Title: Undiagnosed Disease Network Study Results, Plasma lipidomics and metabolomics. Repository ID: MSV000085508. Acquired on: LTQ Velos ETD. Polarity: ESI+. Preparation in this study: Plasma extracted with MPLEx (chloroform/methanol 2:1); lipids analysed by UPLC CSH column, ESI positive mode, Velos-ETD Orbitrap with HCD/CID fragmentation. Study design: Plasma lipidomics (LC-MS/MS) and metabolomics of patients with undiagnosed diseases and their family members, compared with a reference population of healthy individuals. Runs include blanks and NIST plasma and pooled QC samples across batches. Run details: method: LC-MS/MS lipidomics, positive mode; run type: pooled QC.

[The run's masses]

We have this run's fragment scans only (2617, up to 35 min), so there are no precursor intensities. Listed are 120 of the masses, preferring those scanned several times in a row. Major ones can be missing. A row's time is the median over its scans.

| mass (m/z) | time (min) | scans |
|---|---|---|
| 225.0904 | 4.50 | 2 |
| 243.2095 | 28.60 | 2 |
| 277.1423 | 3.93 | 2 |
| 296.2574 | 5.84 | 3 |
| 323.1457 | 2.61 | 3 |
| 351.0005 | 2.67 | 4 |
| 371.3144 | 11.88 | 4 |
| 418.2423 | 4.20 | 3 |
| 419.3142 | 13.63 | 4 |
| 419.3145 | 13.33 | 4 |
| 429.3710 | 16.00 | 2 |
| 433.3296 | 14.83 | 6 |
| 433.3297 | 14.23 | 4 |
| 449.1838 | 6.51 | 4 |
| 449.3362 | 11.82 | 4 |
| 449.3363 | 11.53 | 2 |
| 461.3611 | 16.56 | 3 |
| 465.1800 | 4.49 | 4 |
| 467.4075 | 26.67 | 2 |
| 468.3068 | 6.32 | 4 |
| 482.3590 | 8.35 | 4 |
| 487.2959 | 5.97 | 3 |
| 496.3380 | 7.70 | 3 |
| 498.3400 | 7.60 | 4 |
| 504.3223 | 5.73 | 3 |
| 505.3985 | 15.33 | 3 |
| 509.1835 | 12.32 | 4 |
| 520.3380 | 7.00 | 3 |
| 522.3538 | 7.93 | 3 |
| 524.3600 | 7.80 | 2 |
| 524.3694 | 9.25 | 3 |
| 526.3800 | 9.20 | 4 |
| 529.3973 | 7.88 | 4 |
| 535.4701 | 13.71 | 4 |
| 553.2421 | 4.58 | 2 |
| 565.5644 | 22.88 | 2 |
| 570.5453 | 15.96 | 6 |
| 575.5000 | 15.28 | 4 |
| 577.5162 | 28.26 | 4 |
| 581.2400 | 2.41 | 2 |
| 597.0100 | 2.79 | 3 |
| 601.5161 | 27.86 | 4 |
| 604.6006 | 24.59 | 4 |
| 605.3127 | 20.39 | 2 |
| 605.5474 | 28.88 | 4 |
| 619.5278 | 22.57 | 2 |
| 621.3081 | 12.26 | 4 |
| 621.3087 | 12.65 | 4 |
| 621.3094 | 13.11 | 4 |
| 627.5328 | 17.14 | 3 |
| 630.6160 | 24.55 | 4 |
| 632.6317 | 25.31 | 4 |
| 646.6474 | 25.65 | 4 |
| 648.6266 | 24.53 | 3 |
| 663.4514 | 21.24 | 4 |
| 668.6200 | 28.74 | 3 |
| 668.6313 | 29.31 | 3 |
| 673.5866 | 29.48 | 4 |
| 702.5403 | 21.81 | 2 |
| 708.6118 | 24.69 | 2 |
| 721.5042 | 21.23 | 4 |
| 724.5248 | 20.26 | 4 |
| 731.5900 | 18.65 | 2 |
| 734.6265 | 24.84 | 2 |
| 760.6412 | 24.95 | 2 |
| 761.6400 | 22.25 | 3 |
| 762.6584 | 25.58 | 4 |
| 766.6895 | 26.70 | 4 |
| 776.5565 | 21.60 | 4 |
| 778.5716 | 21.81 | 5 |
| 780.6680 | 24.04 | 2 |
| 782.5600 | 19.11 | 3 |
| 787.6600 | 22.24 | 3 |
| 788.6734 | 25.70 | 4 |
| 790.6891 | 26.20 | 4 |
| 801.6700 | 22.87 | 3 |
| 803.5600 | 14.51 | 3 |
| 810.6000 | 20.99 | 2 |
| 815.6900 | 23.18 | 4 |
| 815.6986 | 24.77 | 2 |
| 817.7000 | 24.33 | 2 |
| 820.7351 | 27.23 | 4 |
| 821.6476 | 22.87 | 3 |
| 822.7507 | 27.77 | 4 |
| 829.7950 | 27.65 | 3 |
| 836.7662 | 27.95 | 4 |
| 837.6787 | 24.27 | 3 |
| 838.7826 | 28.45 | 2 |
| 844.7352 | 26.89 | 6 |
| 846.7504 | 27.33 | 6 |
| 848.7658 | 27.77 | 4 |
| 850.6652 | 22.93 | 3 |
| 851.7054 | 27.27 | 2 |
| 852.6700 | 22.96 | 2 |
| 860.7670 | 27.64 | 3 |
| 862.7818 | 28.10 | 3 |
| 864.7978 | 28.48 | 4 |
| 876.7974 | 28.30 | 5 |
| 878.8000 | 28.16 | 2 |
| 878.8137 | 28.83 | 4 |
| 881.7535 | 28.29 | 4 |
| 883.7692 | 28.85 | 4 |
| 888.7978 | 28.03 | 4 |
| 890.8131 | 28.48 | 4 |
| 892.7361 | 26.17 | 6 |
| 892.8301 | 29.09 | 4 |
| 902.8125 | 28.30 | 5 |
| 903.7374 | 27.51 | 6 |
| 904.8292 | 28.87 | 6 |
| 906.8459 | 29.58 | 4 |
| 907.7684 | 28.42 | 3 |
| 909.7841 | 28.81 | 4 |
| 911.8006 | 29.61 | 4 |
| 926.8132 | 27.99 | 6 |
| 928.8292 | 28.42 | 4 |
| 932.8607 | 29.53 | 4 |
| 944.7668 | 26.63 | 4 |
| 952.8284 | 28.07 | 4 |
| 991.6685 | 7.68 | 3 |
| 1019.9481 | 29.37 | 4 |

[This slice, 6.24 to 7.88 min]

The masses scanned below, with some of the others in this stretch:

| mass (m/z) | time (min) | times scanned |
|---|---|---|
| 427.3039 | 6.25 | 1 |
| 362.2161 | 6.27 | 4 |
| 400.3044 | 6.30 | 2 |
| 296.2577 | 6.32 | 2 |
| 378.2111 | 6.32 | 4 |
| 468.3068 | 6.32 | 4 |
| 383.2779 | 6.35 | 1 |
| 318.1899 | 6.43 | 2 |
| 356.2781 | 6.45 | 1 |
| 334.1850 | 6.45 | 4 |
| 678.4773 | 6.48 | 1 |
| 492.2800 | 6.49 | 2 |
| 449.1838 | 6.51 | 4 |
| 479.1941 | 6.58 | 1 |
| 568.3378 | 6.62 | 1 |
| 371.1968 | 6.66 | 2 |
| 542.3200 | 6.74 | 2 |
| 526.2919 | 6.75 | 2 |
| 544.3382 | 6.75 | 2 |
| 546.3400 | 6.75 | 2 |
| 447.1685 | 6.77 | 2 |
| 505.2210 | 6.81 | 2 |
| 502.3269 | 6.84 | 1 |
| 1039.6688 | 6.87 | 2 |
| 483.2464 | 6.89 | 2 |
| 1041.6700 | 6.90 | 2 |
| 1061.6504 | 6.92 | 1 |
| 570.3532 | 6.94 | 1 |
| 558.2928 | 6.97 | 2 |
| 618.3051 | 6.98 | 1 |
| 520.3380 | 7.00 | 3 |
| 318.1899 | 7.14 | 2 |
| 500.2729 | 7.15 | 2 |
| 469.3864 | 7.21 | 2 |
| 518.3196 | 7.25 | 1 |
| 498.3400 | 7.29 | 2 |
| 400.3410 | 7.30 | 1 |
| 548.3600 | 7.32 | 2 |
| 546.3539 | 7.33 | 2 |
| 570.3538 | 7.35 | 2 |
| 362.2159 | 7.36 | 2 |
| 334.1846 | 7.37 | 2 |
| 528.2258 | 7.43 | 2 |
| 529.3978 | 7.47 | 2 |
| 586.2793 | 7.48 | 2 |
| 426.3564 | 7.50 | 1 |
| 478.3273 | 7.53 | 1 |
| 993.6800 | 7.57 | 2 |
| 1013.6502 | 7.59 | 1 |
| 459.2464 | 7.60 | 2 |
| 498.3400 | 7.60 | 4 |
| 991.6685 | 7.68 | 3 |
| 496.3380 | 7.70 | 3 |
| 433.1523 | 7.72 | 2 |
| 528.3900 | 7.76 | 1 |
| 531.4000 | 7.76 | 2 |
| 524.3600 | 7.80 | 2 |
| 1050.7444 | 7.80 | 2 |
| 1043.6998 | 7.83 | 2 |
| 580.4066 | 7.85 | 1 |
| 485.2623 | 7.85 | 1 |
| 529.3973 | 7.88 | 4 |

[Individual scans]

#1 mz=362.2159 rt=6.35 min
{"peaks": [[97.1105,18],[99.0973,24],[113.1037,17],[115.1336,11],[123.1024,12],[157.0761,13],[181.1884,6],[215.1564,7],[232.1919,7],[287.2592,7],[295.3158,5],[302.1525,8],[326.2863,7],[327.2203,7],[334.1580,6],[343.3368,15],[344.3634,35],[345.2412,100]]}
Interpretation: The ion is C17H32NO7+. This scan alone may not settle the call.

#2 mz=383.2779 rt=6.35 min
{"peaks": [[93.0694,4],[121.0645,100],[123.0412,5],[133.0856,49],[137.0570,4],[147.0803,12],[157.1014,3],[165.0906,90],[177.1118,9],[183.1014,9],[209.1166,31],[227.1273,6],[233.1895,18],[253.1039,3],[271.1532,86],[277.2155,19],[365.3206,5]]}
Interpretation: Likely Triton X-45(n=4), CC(C)(C)CC(C)(C)c1ccc(OCCOCCOCCOCCO)cc1 (C22H38O5, [M+H]+). Estimated probability 0.74.
Ranked candidates for C22H38O5 [M+H]+:
Triton X-45(n=4), CC(C)(C)CC(C)(C)c1ccc(OCCOCCOCCOCCO)cc1: 74%
something else: 26%
Fragment ions:
m/z 121.0645 C8H9O+
m/z 147.0803 C10H11O+
m/z 165.0906 C10H13O2+
m/z 183.1014 C10H15O3+
m/z 209.1166 C12H17O3+ (C10H22O2 lost)
m/z 227.1273 C12H19O4+ (C10H20O lost)
m/z 233.1895 C16H25O+ (C6H14O4 lost)
m/z 271.1532 C14H23O5+ (C8H16 lost)
m/z 277.2155 C18H29O2+ (C4H10O3 lost)

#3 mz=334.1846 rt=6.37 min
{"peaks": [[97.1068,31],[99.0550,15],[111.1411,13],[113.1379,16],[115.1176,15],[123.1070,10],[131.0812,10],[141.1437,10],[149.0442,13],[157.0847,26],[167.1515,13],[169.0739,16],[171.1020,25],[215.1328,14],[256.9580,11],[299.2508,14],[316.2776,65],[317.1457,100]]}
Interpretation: The ion is C15H28NO7+. This scan alone may not settle the call.

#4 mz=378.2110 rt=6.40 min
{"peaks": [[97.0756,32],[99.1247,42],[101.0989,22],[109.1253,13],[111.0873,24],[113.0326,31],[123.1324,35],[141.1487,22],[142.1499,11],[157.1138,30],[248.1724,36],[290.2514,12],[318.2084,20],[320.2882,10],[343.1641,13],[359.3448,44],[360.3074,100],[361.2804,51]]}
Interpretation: Small ions: 97.0756 C5H9N2+. Formula: undetermined. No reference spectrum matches.

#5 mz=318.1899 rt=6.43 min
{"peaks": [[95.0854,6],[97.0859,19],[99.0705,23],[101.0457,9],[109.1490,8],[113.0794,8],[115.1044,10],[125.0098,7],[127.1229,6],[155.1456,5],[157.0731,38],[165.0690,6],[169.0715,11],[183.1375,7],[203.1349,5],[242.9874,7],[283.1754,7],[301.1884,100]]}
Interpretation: Tentative composition C15H28NO6+. Estimated probability 0.52.
Fragment ions:
m/z 95.0854 C7H11+
m/z 165.0690 C13H9+
m/z 183.1375 C11H19O2+ (C4H9NO4 lost)

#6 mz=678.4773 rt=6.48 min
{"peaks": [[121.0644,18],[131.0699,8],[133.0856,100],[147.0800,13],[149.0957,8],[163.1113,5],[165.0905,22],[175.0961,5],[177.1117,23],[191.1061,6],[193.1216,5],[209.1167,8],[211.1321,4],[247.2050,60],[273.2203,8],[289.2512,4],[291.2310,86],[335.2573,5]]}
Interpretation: Tentatively CCCCCCCCCc1ccc(OCCOCCOCCOCCOCCOCCOCCOCCOCCOCCO)cc1 or a related isomer (C35H64O11, [M+NH4]+). Estimated probability 0.53.
Ranked candidates for C35H64O11 [M+NH4]+:
CCCCCCCCCc1ccc(OCCOCCOCCOCCOCCOCCOCCOCCOCCOCCO)cc1: 34%
CC(C)CC(C)CC(C)c1ccc(OCCOCCOCCOCCOCCOCCOCCOCCOCCOCCO)cc1: 6%
CCC(C)CCC(CC)c1ccc(OCCOCCOCCOCCOCCOCCOCCOCCOCCOCCO)cc1: 6%
CCCCCCC(C)(C)c1ccc(OCCOCCOCCOCCOCCOCCOCCOCCOCCOCCO)cc1: 4%
CC(C)CCCCCCc1ccc(OCCOCCOCCOCCOCCOCCOCCOCCOCCOCCO)cc1: 3%
something else: 47%
Fragment ions:
m/z 121.0644 C8H9O+
m/z 131.0699 C6H11O3+
m/z 133.0856 C6H13O3+
m/z 147.0800 C10H11O+
m/z 149.0957 C10H13O+
m/z 163.1113 C11H15O+
m/z 165.0905 C10H13O2+
m/z 175.0961 C8H15O4+
m/z 177.1117 C8H17O4+
m/z 191.1061 C12H15O2+
m/z 193.1216 C12H17O2+
m/z 209.1167 C12H17O3+
m/z 247.2050 C17H27O+
m/z 273.2203 C19H29O+
m/z 291.2310 C19H31O2+
m/z 335.2573 C21H35O3+

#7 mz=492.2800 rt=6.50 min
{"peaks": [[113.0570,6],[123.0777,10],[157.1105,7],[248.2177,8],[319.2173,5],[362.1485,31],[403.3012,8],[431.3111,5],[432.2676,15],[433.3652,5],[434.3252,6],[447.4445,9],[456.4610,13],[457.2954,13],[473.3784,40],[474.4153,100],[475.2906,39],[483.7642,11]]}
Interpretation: Tentative composition C23H42NO10+. This scan alone may not settle the call. Some main peaks are unassigned, so the spectrum may be mixed.

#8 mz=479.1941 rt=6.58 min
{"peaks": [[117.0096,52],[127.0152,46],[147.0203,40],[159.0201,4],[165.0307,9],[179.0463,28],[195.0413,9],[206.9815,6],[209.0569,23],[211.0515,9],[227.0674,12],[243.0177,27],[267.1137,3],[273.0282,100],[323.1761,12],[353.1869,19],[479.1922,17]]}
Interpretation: Likely formula C21H36O8P2 ([M+H]+, ion C21H37O8P2+). Estimated probability 0.81.
Ranked candidates for C21H36O8P2 [M+H]+:
COP(=O)(OC)OCC1(CO)COP(Oc2ccc(C(C)(C)C)cc2C(C)(C)C)OC1 (in silico): 13%
something else: 87%
Fragment ions:
m/z 127.0152 C2H8O4P+
m/z 147.0203 C5H8O3P+
m/z 159.0201 C6H8O3P+
m/z 165.0307 C5H10O4P+
m/z 179.0463 C6H12O4P+
m/z 195.0413 C6H12O5P+
m/z 206.9815 C2H9O7P2+
m/z 209.0569 C7H14O5P+
m/z 211.0515 C10H12O3P+
m/z 243.0177 C6H13O6P2+
m/z 273.0282 C7H15O7P2+
m/z 323.1761 C18H28O3P+ (C3H9O5P lost)
m/z 353.1869 C19H30O4P+ (C2H7O4P lost)
m/z 479.1922 precursor

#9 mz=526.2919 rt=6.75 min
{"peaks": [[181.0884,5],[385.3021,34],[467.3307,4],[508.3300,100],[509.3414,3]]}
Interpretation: The ion is C27H45NO7P+. This scan alone may not settle the call.

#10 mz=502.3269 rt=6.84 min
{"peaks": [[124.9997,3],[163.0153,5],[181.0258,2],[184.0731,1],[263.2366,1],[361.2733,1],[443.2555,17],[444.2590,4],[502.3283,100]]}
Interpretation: Tentative composition C26H49NO6P+. Estimated probability 0.88.
Fragment ions:
m/z 124.9997 C2H6O4P+
m/z 163.0153 C5H8O4P+
m/z 181.0258 C5H10O5P+
m/z 184.0731 C5H15NO4P+
m/z 263.2366 C18H31O+
m/z 361.2733 C23H37O3+
m/z 443.2555 C23H40O6P+ (C3H9N lost)
m/z 502.3283 precursor

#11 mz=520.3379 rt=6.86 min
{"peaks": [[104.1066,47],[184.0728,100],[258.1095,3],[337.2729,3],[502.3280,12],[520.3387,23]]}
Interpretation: Level 3: LPC 18:2 | C26H50NO7P | [M+H]+.
Fragment ions:
m/z 104.1066 C5H14NO+
m/z 184.0728 C5H15NO4P+
m/z 502.3280 C26H49NO6P+ (H2O lost)
m/z 520.3387 precursor

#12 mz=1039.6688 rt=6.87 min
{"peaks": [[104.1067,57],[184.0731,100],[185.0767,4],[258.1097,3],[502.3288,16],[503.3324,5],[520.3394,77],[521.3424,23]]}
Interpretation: Tentative composition C52H101N2O14P2+. Estimated probability 0.84. Class: Glycerophospholipids.
Fragment ions:
m/z 104.1067 C5H14NO+
m/z 184.0731 C5H15NO4P+

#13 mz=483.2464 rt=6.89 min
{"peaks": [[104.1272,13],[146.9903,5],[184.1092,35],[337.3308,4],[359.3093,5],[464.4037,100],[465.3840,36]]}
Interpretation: Tentative composition C23H41NaO7P+. Another ion of the same compound would help confirm this. Some main peaks are unassigned, so the spectrum may be mixed.

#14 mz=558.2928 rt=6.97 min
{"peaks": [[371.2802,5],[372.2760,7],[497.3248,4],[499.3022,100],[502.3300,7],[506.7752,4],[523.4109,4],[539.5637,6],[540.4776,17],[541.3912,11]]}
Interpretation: Elutes with scan 11, and together they fit one molecule, C26H50NO7P, as [M+H]+ there and [M+K]+ here. So this ion is probably C26H50KNO7P+.

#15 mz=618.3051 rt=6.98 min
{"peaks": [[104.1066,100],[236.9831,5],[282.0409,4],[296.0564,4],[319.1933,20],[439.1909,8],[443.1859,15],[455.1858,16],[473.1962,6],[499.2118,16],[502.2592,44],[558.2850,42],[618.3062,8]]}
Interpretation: Neutral losses: C2H4O2 to 558.2850. Small ions: 104.1066 C5H14NO+. Possible markers: 104.1066 (choline). Formula: undetermined. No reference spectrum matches.

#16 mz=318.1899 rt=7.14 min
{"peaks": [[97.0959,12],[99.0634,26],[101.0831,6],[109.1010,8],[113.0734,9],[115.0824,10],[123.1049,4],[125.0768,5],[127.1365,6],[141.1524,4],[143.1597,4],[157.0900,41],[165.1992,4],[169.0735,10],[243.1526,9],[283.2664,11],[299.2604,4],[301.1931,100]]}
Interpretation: The ion is C15H28NO6+. This scan alone may not settle the call. Some main peaks are unassigned, so the spectrum may be mixed.

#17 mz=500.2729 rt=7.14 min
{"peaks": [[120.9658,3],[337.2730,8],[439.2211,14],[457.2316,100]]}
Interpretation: A weak lead: LPE 18:2, C23H44NO7P, [M+Na]+. Estimated probability 0.53.
Fragment ions:
m/z 337.2730 C21H37O3+ (C2H7NNaO4P lost)
m/z 439.2211 C21H37NaO6P+ (C2H7NO lost)
m/z 457.2316 C21H39NaO7P+ (C2H5N lost)

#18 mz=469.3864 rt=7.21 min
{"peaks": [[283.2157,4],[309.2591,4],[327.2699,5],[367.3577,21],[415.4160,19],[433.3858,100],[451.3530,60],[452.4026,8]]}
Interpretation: Tentative composition C28H53O5+. This scan alone may not settle the call.

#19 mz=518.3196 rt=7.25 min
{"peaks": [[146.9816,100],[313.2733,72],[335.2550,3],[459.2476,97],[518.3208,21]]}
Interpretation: A weak lead: LPC 16:0, C24H50NO7P, [M+Na]+. Estimated probability 0.64.
Fragment ions:
m/z 146.9816 C2H5NaO4P+
m/z 313.2733 C19H37O3+
m/z 459.2476 C21H41NaO7P+ (C3H9N lost)
m/z 518.3208 precursor

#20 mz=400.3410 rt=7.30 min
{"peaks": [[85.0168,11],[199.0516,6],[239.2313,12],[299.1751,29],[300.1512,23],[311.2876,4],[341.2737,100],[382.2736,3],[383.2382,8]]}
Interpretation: The ion is C23H46NO4+. Some main peaks are unassigned, so the spectrum may be mixed.

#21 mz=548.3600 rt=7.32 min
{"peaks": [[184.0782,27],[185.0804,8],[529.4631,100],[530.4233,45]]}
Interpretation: The ion is C28H53NO7P+. What was isolated is the M+2 isotope of that ion.

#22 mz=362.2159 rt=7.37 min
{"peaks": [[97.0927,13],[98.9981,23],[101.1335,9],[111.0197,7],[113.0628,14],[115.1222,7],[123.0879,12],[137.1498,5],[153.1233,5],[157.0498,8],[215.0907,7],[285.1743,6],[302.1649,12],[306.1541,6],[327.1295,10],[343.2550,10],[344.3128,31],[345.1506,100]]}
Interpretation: The ion is C17H32NO7+. This scan alone may not settle the call. Some main peaks are unassigned, so the spectrum may be mixed.

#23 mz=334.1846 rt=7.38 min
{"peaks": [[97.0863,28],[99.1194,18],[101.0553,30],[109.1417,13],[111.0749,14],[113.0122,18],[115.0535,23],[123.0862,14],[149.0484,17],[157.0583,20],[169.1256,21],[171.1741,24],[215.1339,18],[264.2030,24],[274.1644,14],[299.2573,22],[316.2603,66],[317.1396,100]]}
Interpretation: The ion is C15H28NO7+. This scan alone may not settle the call.

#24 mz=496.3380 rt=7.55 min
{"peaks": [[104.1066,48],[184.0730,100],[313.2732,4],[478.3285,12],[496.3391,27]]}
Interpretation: Lipid: LPC 16:0 (C24H50NO7P, [M+H]+).
Fragment ions:
m/z 104.1066 C5H14NO+
m/z 184.0730 C5H15NO4P+
m/z 478.3285 C24H49NO6P+ (H2O lost)
m/z 496.3391 precursor

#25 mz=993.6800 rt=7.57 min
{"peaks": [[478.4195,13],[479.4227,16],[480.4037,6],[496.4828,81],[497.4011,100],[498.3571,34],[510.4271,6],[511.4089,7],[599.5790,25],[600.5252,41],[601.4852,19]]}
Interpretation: Tentative composition C48H101N2O14P2+. What was isolated is the M+2 isotope of that ion. Estimated probability 0.62.

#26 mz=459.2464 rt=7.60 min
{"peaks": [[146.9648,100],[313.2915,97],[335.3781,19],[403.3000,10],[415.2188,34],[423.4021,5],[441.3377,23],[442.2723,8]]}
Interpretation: Tentative composition C21H41NaO7P+. This scan alone may not settle the call.

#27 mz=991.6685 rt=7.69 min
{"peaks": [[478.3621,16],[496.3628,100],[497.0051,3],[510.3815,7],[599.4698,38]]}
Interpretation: Appears at about the same time as scan 24, and together they fit one molecule, C24H50NO7P, as [M+H]+ there and [2M+H]+ here. That would make the ion C48H101N2O14P2+.
Fragment ions:
m/z 478.3621 C29H50O5+•
m/z 496.3628 C28H50NO6+
m/z 510.3815 C26H58NO4P2+

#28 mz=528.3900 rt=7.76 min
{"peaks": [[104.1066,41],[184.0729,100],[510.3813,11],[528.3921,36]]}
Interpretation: Neutral losses: H2O to 510.3813. Small ions: 104.1066 C5H14NO+. Possible markers: 104.1066 (choline). Ranked ion formulas (unconfirmed): C28H55N3O4P+ 0.12. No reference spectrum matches.

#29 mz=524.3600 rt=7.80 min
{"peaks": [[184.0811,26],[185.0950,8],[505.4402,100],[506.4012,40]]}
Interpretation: The ion is C26H53NO7P+. What was isolated is the M+2 isotope of that ion.

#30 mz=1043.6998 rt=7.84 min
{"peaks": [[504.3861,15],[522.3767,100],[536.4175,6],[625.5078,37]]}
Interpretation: The ion is C52H105N2O14P2+. This scan alone may not settle the call. Some main peaks are unassigned, so the spectrum may be mixed.

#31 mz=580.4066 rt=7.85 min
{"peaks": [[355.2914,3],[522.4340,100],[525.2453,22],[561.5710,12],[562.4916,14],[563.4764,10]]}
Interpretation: Tentative composition C28H59N3O7P+. This scan alone may not settle the call. Some main peaks are unassigned, so the spectrum may be mixed.

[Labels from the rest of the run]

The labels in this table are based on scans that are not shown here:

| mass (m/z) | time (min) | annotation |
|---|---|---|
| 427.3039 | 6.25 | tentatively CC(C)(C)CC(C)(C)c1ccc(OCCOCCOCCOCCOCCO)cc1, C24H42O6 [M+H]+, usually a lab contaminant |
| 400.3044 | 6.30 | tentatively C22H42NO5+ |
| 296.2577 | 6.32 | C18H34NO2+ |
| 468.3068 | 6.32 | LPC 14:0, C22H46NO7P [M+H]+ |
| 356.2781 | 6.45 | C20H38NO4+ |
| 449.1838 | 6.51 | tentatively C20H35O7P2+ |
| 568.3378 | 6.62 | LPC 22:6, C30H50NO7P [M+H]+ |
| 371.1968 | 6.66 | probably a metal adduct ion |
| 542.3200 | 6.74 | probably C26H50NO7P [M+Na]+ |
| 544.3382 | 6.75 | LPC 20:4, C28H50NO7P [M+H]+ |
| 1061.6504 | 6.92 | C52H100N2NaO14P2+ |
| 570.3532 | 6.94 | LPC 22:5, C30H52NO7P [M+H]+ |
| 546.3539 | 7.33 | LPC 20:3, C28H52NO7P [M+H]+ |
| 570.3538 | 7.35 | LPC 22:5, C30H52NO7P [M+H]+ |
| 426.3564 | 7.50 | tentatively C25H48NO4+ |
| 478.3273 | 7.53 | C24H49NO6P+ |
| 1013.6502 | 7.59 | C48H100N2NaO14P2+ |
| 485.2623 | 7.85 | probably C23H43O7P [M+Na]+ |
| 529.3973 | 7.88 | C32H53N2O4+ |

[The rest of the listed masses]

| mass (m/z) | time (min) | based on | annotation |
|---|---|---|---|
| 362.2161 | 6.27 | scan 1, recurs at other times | probably C17H32NO7+ (perhaps background, or a peak's tail) |
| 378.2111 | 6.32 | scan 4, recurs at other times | unknown (perhaps background, or a peak's tail) |
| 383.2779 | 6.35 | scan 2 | likely Triton X-45(n=4), C22H38O5 [M+H]+, usually a lab contaminant |
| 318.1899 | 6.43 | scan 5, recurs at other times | tentatively C15H28NO6+ (perhaps background, or a peak's tail) |
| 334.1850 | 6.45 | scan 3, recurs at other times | probably C15H28NO7+ (perhaps background, or a peak's tail) |
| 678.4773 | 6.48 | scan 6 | tentatively CCCCCCCCCc1ccc(OCCOCCOCCOCCOCCOCCOCCOCCOCCOCCO)cc1 or an isomer, C35H64O11 [M+NH4]+, usually a lab contaminant |
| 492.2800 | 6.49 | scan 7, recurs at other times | tentatively C23H42NO10+ (the spectrum may be mixed) (perhaps background, or a peak's tail) |
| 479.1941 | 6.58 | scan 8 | probably C21H36O8P2 [M+H]+ |
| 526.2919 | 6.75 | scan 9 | probably C27H45NO7P+ |
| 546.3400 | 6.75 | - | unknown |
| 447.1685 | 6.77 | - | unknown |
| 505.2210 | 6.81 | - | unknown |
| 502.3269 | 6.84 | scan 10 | tentatively C26H49NO6P+ |
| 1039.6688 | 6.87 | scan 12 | tentatively C52H101N2O14P2+ |
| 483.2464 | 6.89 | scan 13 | tentatively C23H41NaO7P+ (the spectrum may be mixed) |
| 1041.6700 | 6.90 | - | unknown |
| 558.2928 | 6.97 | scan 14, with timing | probably [M+K]+ of the molecule that gives 520.3380 (LPC 18:2) |
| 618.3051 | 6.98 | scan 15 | unknown |
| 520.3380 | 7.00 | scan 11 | LPC 18:2, C26H50NO7P [M+H]+ |
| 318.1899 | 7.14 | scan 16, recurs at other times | probably C15H28NO6+ (the spectrum may be mixed) (perhaps background, or a peak's tail) |
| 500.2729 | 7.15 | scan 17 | tentatively LPE 18:2, C23H44NO7P [M+Na]+ |
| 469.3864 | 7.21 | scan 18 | tentatively C28H53O5+ |
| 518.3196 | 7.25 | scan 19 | tentatively LPC 16:0, C24H50NO7P [M+Na]+ |
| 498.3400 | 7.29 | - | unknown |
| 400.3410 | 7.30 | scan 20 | probably C23H46NO4+ (the spectrum may be mixed) |
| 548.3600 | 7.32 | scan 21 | perhaps an isotope peak of C28H53NO7P+ |
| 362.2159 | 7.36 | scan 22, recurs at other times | probably C17H32NO7+ (the spectrum may be mixed) (perhaps background, or a peak's tail) |
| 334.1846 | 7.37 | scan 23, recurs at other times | probably C15H28NO7+ (perhaps background, or a peak's tail) |
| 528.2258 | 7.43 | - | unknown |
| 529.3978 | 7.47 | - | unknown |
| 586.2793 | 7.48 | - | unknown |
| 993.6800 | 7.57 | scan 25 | perhaps an isotope peak of C48H101N2O14P2+ |
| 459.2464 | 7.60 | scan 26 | tentatively C21H41NaO7P+ |
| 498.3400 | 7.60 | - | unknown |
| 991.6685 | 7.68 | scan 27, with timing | probably [2M+H]+ of the molecule that gives 496.3380 (LPC 16:0) |
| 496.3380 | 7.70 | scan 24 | LPC 16:0, C24H50NO7P [M+H]+ |
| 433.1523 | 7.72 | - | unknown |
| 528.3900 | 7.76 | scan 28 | unknown |
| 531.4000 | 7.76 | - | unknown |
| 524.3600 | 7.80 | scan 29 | perhaps an isotope peak of C26H53NO7P+ |
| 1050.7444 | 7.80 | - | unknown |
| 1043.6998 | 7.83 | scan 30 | probably C52H105N2O14P2+ (the spectrum may be mixed) |
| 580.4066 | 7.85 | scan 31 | tentatively C28H59N3O7P+ (the spectrum may be mixed) |

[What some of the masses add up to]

- At 7.00 min, 2 masses probably come from one molecule, LPC 18:2 (C26H50NO7P): 520.3380 [M+H]+ and 558.2928 [M+K]+.
- At 7.70 min, 2 masses probably come from one molecule, LPC 16:0 (C24H50NO7P): 496.3380 [M+H]+ and 991.6685 [2M+H]+.